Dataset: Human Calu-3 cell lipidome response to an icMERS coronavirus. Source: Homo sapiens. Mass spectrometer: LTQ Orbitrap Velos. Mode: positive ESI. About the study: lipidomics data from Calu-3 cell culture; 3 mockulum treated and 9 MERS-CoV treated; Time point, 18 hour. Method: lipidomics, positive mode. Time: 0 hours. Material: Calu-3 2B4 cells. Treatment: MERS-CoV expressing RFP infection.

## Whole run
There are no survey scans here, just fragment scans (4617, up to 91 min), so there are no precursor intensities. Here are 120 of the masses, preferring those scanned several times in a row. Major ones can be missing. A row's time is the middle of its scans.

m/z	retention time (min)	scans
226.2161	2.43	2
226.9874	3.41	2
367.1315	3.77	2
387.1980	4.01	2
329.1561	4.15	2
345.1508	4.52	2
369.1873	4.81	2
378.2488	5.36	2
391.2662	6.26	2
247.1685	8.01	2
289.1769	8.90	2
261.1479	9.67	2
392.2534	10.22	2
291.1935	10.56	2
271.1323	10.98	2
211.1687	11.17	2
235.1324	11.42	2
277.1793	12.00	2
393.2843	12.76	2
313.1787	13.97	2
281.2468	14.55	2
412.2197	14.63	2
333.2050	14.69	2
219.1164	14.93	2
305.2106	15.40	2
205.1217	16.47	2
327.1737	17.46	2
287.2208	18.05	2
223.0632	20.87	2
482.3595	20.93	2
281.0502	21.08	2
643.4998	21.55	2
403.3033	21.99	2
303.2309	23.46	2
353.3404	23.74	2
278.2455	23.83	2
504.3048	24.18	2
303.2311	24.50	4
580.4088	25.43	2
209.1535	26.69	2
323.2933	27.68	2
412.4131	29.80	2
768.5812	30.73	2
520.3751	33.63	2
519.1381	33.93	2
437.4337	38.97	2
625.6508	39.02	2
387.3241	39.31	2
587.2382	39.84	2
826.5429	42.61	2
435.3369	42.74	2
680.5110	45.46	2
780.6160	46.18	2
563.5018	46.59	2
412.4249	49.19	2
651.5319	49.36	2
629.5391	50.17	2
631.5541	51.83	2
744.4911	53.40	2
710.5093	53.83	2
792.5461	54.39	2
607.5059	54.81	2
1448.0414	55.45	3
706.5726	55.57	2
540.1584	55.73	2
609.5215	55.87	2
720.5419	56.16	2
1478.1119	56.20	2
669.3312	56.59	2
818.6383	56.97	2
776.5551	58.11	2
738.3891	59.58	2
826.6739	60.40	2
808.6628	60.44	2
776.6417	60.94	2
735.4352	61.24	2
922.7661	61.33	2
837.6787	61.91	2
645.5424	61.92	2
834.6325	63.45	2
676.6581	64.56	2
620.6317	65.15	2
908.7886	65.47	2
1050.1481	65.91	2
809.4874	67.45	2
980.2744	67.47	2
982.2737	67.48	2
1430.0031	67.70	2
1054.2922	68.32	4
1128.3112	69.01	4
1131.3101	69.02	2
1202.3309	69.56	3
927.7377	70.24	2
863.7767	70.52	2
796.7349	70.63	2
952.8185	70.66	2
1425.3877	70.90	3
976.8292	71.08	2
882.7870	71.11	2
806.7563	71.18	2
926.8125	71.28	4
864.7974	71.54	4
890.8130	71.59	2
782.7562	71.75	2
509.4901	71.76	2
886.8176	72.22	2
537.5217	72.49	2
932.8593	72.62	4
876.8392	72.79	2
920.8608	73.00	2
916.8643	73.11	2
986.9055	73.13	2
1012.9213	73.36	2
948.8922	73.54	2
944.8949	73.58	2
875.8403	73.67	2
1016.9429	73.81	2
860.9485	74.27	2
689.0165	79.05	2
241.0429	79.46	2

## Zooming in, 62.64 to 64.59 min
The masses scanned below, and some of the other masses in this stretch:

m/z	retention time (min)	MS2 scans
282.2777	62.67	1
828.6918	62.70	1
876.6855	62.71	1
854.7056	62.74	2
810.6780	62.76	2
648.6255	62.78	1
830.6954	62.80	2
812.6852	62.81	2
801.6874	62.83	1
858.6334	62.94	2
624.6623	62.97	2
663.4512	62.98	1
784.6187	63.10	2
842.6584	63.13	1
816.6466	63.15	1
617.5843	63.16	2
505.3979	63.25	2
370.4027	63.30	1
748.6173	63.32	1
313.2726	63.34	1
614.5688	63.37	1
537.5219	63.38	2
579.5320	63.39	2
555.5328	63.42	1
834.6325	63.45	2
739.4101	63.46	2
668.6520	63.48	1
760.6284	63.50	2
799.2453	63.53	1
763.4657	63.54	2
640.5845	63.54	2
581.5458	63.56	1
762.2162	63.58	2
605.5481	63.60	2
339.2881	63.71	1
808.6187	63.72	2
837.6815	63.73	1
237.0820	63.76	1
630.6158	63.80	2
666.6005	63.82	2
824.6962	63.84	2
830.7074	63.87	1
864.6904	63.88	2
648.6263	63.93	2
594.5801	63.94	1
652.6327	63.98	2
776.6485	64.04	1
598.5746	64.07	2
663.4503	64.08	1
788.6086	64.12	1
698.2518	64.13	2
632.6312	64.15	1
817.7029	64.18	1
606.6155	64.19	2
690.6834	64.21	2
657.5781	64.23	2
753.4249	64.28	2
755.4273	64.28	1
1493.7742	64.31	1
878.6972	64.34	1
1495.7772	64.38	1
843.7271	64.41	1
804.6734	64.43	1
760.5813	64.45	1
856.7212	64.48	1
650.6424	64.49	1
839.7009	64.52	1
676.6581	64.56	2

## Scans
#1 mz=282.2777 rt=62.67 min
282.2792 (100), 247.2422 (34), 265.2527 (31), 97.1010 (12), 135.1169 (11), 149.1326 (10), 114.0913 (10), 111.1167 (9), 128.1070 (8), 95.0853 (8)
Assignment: A weak lead: FA 18:1 amide, C18H35NO, [M+H]+.
Assigned peaks:
- 95.0853 C7H11+
- 97.1010 C7H13+
- 111.1167 C8H15+
- 114.0913 C6H12NO+
- 128.1070 C7H14NO+
- 135.1169 C10H15+
- 149.1326 C11H17+
- 247.2422 C18H31+ (H2O + NH3 lost)
- 265.2527 C18H33O+ (NH3 lost)
- 282.2792 C18H36NO+ (precursor)

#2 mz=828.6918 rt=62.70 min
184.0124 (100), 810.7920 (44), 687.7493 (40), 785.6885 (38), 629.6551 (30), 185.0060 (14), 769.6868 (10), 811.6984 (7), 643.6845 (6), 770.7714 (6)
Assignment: Best ion formula, uncertain: C48H94NO9+. A better scan would help confirm this. Much of the strong signal is not assigned to this ion.

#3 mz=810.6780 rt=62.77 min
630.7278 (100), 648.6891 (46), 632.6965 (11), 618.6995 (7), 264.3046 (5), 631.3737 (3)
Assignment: Best ion formula, uncertain: C48H92NO8+. Much of the strong signal is not assigned to this ion.

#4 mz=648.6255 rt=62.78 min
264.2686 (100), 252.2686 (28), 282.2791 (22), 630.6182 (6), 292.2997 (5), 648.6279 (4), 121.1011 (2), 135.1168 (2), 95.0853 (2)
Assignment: [M+H]+ of Cer 18:1;O2/24:1, C42H81NO3 (rule-based lipid annotation). Double-bond positions are not determined.
Assigned peaks:
- 252.2686 C17H34N+
- 264.2686 C18H34N+
- 282.2791 C18H36NO+
- 292.2997 C20H38N+
- 630.6182 C42H80NO2+ (H2O lost)
- 648.6279 C42H82NO3+ (precursor)

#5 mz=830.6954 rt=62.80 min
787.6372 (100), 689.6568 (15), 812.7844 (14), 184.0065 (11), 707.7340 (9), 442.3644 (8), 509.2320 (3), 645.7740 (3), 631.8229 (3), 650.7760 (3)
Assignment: Ion formula C48H97NO7P+; adduct and structure open. A better scan would help confirm this.

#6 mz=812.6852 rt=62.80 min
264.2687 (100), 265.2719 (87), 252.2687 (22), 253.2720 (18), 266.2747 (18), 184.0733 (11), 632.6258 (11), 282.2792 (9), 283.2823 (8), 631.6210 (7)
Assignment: A weak lead: PC O-40:1, C48H96NO7P, [M+H-H2O]+. Another ion of the same compound would help confirm this.
Assigned peaks:
- 184.0733 C5H15NO4P+
- 252.2687 C17H34N+
- 264.2687 C18H34N+
- 282.2792 C18H36NO+

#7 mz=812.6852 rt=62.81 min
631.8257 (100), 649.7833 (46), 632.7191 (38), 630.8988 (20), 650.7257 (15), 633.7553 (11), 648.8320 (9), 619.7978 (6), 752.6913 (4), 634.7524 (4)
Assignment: Best ion formula, uncertain: C48H95NO6P+. Another ion of the same compound would help confirm this. Much of the strong signal is not assigned to this ion.

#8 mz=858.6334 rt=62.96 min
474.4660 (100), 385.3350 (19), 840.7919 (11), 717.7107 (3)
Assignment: Ion formula C51H89NO7P+; adduct and structure open. Class: Glycerophospholipids. A better scan would help confirm this.
Assigned peaks:
- 385.3350 C26H43NO+•
- 474.4660 C32H60NO+

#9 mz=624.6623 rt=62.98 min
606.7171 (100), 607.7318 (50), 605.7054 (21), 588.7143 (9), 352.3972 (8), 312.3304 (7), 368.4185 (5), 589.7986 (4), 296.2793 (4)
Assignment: Best ion formula, uncertain: C41H86NO2+. A better scan would help confirm this.

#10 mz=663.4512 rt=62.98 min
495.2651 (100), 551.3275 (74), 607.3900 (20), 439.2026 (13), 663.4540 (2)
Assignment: Likely Tris(2,4-di-tert-butylphenyl)phosphate, CC(C)(C)c1ccc(OP(=O)(Oc2ccc(C(C)(C)C)cc2C(C)(C)C)Oc2ccc(C(C)(C)C)cc2C(C)(C)C)c(C(C)(C)C)c1 or a close isomer (C42H63O4P, [M+H]+). Class: Organic phosphoric acids and derivatives.
Chance of each structure for C42H63O4P [M+H]+:
- 0.40 Tris(2,4-di-tert-butylphenyl)phosphate, CC(C)(C)c1ccc(OP(=O)(Oc2ccc(C(C)(C)C)cc2C(C)(C)C)Oc2ccc(C(C)(C)C)cc2C(C)(C)C)c(C(C)(C)C)c1
- 0.04 tris(3,5-ditert-butylphenyl) phosphate, CC(C)(C)c1cc(OP(=O)(Oc2cc(C(C)(C)C)cc(C(C)(C)C)c2)Oc2cc(C(C)(C)C)cc(C(C)(C)C)c2)cc(C(C)(C)C)c1
- 0.56 not listed
Assigned peaks:
- 439.2026 C26H32O4P+
- 495.2651 C30H40O4P+
- 551.3275 C34H48O4P+
- 607.3900 C38H56O4P+ (C4H8 lost)
- 663.4540 C42H64O4P+ (precursor)

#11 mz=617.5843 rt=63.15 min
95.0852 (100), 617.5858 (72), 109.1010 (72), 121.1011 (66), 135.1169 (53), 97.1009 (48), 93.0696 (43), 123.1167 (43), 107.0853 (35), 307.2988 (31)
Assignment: Best ion formula, uncertain: C41H77O3+. A better scan would help confirm this.
Assigned peaks:
- 93.0696 C7H9+
- 95.0852 C7H11+
- 97.1009 C7H13+
- 107.0853 C8H11+
- 109.1010 C8H13+
- 121.1011 C9H13+
- 123.1167 C9H15+
- 135.1169 C10H15+
- 307.2988 C21H39O+
- 617.5858 C41H77O3+ (precursor)

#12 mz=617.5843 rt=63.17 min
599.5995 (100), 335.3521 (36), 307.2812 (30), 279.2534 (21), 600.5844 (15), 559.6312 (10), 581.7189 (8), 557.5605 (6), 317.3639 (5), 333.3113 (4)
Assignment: Best ion formula, uncertain: C41H77O3+. A better scan would help confirm this. Much of the strong signal is not assigned to this ion.

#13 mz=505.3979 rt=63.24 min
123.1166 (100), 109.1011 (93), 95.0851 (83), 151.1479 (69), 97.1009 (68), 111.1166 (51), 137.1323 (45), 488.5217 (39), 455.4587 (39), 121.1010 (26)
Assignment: Best ion formula, uncertain: C30H53N2O4+. A better scan would help confirm this.
Assigned peaks:
- 95.0851 C7H11+
- 97.1009 C7H13+
- 109.1011 C8H13+
- 111.1166 C8H15+
- 121.1010 C9H13+
- 123.1166 C9H15+
- 137.1323 C10H17+
- 151.1479 C11H19+

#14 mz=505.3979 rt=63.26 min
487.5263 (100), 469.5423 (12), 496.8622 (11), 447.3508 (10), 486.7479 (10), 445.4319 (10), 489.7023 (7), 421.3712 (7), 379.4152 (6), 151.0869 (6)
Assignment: Best ion formula, uncertain: C30H53N2O4+. A better scan would help confirm this.

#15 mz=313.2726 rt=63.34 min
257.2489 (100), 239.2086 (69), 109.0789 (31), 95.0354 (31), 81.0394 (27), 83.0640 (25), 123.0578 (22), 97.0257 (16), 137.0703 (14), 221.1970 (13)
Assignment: Best ion formula, uncertain: C19H37O3+. Much of the strong signal is not assigned to this ion.

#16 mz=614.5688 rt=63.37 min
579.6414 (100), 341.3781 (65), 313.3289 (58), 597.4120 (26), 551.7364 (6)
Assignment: Ion formula C37H76NO5+; adduct and structure open. A better scan would help confirm this. Much of the strong signal is not assigned to this ion.

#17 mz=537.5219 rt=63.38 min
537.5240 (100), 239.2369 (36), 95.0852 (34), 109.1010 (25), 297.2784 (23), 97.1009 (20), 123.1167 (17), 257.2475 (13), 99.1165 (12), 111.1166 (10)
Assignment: Best ion formula, uncertain: C35H69O3+. Another ion of the same compound would help confirm this.
Assigned peaks:
- 95.0852 C7H11+
- 97.1009 C7H13+
- 99.1165 C7H15+
- 109.1010 C8H13+
- 111.1166 C8H15+
- 123.1167 C9H15+
- 239.2369 C16H31O+
- 257.2475 C16H33O2+
- 297.2784 C19H37O2+
- 537.5240 C35H69O3+ (precursor)

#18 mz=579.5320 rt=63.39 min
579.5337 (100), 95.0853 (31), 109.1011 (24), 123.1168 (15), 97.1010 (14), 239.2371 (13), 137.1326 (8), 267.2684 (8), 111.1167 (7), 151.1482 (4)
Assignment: Best ion formula, uncertain: C37H71O4+.
Assigned peaks:
- 95.0853 C7H11+
- 97.1010 C7H13+
- 109.1011 C8H13+
- 111.1167 C8H15+
- 123.1168 C9H15+
- 137.1326 C10H17+
- 151.1482 C11H19+
- 239.2371 C16H31O+
- 267.2684 C18H35O+
- 579.5337 C37H71O4+ (precursor)

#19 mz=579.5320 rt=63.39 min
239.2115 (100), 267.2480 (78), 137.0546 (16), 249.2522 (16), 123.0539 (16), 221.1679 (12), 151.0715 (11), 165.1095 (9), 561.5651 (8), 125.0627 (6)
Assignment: Ion formula C37H71O4+; adduct and structure open. A better scan would help confirm this.

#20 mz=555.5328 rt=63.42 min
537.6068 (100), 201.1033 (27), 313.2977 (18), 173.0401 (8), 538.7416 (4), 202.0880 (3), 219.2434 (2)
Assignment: Best ion formula, uncertain: C35H71O4+. A better scan would help confirm this. Much of the strong signal is not assigned to this ion.

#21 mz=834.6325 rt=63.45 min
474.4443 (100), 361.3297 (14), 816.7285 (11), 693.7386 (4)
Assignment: Best ion formula, uncertain: C49H89NO7P+. A better scan would help confirm this.
Assigned peaks:
- 361.3297 C21H45O4+

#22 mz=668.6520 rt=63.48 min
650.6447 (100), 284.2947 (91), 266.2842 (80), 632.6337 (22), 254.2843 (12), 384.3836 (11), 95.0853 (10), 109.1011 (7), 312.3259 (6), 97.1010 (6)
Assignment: Ion C42H86NO4+, likely [M+H]+ of C42H85NO4; structure open. Class: Sphingolipids.
Assigned peaks:
- 95.0853 C7H11+
- 97.1010 C7H13+
- 109.1011 C8H13+
- 254.2843 C17H36N+
- 266.2842 C18H36N+
- 284.2947 C18H38NO+
- 312.3259 C20H42NO+
- 384.3836 C24H50NO2+
- 632.6337 C42H82NO2+ (2 H2O lost)
- 650.6447 C42H84NO3+ (H2O lost)

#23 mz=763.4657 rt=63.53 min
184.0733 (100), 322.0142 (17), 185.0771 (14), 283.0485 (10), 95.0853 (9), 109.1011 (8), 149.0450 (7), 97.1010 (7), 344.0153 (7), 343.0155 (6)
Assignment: Small ions: 109.1011 C8H13+, 97.1010 C7H13+, 95.0853 C7H11+.

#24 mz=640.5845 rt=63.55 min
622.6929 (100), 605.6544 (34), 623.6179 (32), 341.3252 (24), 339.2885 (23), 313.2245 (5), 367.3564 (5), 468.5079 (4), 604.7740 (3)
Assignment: Best ion formula, uncertain: C39H78NO5+. Much of the strong signal is not assigned to this ion.

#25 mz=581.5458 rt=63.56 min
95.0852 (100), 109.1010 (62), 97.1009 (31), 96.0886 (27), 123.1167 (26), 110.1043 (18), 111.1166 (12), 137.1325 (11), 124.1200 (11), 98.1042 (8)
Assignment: Candidate ion formulas, none certain: C37H73O4+, score 0.19. Small ions: 137.1325 C10H17+, 123.1167 C9H15+, 111.1166 C8H15+, 109.1010 C8H13+, 97.1009 C7H13+, 95.0852 C7H11+.

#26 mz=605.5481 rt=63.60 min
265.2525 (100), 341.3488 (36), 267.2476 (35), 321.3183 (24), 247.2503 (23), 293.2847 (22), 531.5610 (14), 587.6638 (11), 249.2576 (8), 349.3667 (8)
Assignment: Best ion formula, uncertain: C39H73O4+.

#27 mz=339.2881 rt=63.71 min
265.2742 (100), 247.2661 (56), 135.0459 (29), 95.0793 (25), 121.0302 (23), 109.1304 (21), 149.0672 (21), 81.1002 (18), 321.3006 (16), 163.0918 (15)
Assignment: Best ion formula, uncertain: C21H39O3+. A better scan would help confirm this. Much of the strong signal is not assigned to this ion.

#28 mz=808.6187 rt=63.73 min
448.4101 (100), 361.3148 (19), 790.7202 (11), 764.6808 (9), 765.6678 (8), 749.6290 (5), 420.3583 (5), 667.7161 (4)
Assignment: Ion formula C47H87NO7P+; adduct and structure open. A better scan would help confirm this.

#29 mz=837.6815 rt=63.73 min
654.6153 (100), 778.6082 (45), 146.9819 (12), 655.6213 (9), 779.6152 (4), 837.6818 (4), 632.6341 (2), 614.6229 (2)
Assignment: Ion C47H95N2NaO6P+, likely [M+Na]+ of C47H95N2O6P; structure open. Class: Sphingolipids.
Assigned peaks:
- 146.9819 C2H5NaO4P+
- 778.6082 C44H86NNaO6P+ (C3H9N lost)
- 837.6818 C47H95N2NaO6P+ (precursor)

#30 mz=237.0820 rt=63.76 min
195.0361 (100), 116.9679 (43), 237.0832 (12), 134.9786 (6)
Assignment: Likely inorganic or metal-containing ion.

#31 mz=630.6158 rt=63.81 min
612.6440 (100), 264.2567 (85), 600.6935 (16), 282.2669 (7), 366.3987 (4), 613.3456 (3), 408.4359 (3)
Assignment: Best ion formula, uncertain: C42H80NO2+. A better scan would help confirm this. Much of the strong signal is not assigned to this ion.

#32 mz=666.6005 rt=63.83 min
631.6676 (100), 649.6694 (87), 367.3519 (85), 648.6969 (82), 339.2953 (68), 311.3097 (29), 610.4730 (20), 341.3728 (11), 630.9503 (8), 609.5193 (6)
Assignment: Best ion formula, uncertain: C41H80NO5+. Much of the strong signal is not assigned to this ion.

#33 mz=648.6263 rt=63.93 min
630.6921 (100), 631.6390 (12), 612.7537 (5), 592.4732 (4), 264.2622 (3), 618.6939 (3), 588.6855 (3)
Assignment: Best ion formula, uncertain: C42H82NO3+. Much of the strong signal is not assigned to this ion.

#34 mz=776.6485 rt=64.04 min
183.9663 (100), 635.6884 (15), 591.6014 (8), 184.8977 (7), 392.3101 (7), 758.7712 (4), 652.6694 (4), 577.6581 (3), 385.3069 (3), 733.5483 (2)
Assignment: Best ion formula, uncertain: C44H91NO7P+. A better scan would help confirm this. Much of the strong signal is not assigned to this ion.

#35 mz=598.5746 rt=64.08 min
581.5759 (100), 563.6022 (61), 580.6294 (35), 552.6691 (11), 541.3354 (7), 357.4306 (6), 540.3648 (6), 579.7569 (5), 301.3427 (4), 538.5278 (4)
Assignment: Best ion formula, uncertain: C37H76NO4+.

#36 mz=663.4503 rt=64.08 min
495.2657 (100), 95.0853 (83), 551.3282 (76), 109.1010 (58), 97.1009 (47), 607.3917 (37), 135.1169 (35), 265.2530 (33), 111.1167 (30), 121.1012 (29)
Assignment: Ion C42H64O4P+, likely [M+H]+ of C42H63O4P; structure open. A better scan would help confirm this.
Chance of each structure for C42H63O4P [M+H]+:
- 0.10 Tris(2,4-di-tert-butylphenyl)phosphate, CC(C)(C)c1ccc(OP(=O)(Oc2ccc(C(C)(C)C)cc2C(C)(C)C)Oc2ccc(C(C)(C)C)cc2C(C)(C)C)c(C(C)(C)C)c1
- 0.90 not listed
Assigned peaks:
- 95.0853 C7H11+
- 97.1009 C7H13+
- 109.1010 C8H13+
- 111.1167 C8H15+
- 121.1012 C9H13+
- 135.1169 C10H15+
- 265.2530 C18H33O+
- 495.2657 C30H40O4P+
- 551.3282 C34H48O4P+
- 607.3917 C38H56O4P+ (C4H8 lost)

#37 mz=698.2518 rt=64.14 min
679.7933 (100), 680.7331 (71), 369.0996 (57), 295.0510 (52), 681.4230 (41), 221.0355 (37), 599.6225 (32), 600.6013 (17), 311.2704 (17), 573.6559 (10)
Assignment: Likely siloxane background ion. A better scan would help confirm this.

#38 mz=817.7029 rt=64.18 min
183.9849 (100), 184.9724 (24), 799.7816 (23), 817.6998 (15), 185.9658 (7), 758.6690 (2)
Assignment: Best ion formula, uncertain: C47H96N2O6P+. What was isolated is the M+2 isotope of that ion.

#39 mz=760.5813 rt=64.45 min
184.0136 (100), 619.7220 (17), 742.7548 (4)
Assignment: Ion formula C42H83NO8P+; adduct and structure open. Class: Glycerophospholipids.

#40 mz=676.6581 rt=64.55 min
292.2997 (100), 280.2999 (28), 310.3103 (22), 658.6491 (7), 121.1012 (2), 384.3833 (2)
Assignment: Ion C44H86NO3+, likely [M+H]+ of C44H85NO3; structure open. Class: Sphingolipids.
Assigned peaks:
- 280.2999 C19H38N+
- 292.2997 C20H38N+
- 310.3103 C20H40NO+
- 658.6491 C44H84NO2+ (H2O lost)

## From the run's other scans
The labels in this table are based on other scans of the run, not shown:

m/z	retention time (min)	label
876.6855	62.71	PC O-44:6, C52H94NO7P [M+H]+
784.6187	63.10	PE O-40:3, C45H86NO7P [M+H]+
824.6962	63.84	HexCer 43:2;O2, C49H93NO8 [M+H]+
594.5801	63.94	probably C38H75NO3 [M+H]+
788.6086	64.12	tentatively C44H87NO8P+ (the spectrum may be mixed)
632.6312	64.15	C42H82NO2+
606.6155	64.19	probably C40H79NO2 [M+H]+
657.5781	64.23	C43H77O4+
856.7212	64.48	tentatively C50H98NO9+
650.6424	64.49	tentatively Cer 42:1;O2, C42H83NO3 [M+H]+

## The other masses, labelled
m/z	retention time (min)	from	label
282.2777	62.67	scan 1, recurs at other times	tentatively FA 18:1 amide, C18H35NO [M+H]+, usually a lab contaminant (perhaps background, or a peak's tail)
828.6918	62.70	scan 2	tentatively C48H94NO9+ (the spectrum may be mixed)
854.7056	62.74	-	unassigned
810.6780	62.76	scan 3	tentatively C48H92NO8+ (the spectrum may be mixed)
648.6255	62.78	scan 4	Cer 18:1;O2/24:1, C42H81NO3 [M+H]+
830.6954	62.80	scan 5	probably C48H97NO7P+
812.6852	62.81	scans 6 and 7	tentatively PC O-40:1, C48H96NO7P [M+H-H2O]+
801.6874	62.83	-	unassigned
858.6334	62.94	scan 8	probably C51H89NO7P+
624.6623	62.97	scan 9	tentatively C41H86NO2+
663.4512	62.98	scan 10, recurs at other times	likely Tris(2,4-di-tert-butylphenyl)phosphate or an isomer, C42H63O4P [M+H]+, usually a lab contaminant (perhaps background, or a peak's tail)
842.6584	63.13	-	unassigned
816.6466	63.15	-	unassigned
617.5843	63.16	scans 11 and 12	tentatively C41H77O3+
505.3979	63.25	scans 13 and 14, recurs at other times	tentatively C30H53N2O4+ (perhaps background, or a peak's tail)
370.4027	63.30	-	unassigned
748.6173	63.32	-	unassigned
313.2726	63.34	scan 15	tentatively C19H37O3+ (the spectrum may be mixed)
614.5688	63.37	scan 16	probably C37H76NO5+ (the spectrum may be mixed)
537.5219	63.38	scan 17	tentatively C35H69O3+
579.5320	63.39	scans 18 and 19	tentatively C37H71O4+
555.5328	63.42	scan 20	tentatively C35H71O4+ (the spectrum may be mixed)
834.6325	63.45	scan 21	tentatively C49H89NO7P+
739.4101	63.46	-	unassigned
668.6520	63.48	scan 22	probably C42H85NO4 [M+H]+
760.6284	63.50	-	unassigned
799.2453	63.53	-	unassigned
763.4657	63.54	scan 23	unassigned
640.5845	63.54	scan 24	tentatively C39H78NO5+ (the spectrum may be mixed)
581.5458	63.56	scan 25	unassigned
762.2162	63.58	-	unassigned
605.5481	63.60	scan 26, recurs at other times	tentatively C39H73O4+ (perhaps background, or a peak's tail)
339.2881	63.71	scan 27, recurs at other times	tentatively C21H39O3+ (the spectrum may be mixed) (perhaps background, or a peak's tail)
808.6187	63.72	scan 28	probably C47H87NO7P+
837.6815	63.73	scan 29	probably C47H95N2O6P [M+Na]+
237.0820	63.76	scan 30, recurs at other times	probably an inorganic or metal-containing ion (perhaps background, or a peak's tail)
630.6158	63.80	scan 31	tentatively C42H80NO2+ (the spectrum may be mixed)
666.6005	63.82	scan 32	tentatively C41H80NO5+ (the spectrum may be mixed)
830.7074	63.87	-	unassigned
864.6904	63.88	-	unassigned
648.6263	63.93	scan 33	tentatively C42H82NO3+ (the spectrum may be mixed)
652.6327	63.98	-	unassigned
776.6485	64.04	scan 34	tentatively C44H91NO7P+ (the spectrum may be mixed)
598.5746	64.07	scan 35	tentatively C37H76NO4+
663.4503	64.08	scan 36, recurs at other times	probably C42H63O4P [M+H]+ (perhaps background, or a peak's tail)
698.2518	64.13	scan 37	probably a siloxane background ion
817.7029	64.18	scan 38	perhaps an isotope peak of C47H96N2O6P+
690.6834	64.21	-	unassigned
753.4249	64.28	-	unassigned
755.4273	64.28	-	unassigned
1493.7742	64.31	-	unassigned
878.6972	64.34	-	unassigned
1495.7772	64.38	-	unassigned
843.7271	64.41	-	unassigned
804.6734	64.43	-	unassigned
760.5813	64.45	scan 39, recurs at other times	C42H83NO8P+ (perhaps background, or a peak's tail)
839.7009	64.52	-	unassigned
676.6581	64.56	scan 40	probably C44H85NO3 [M+H]+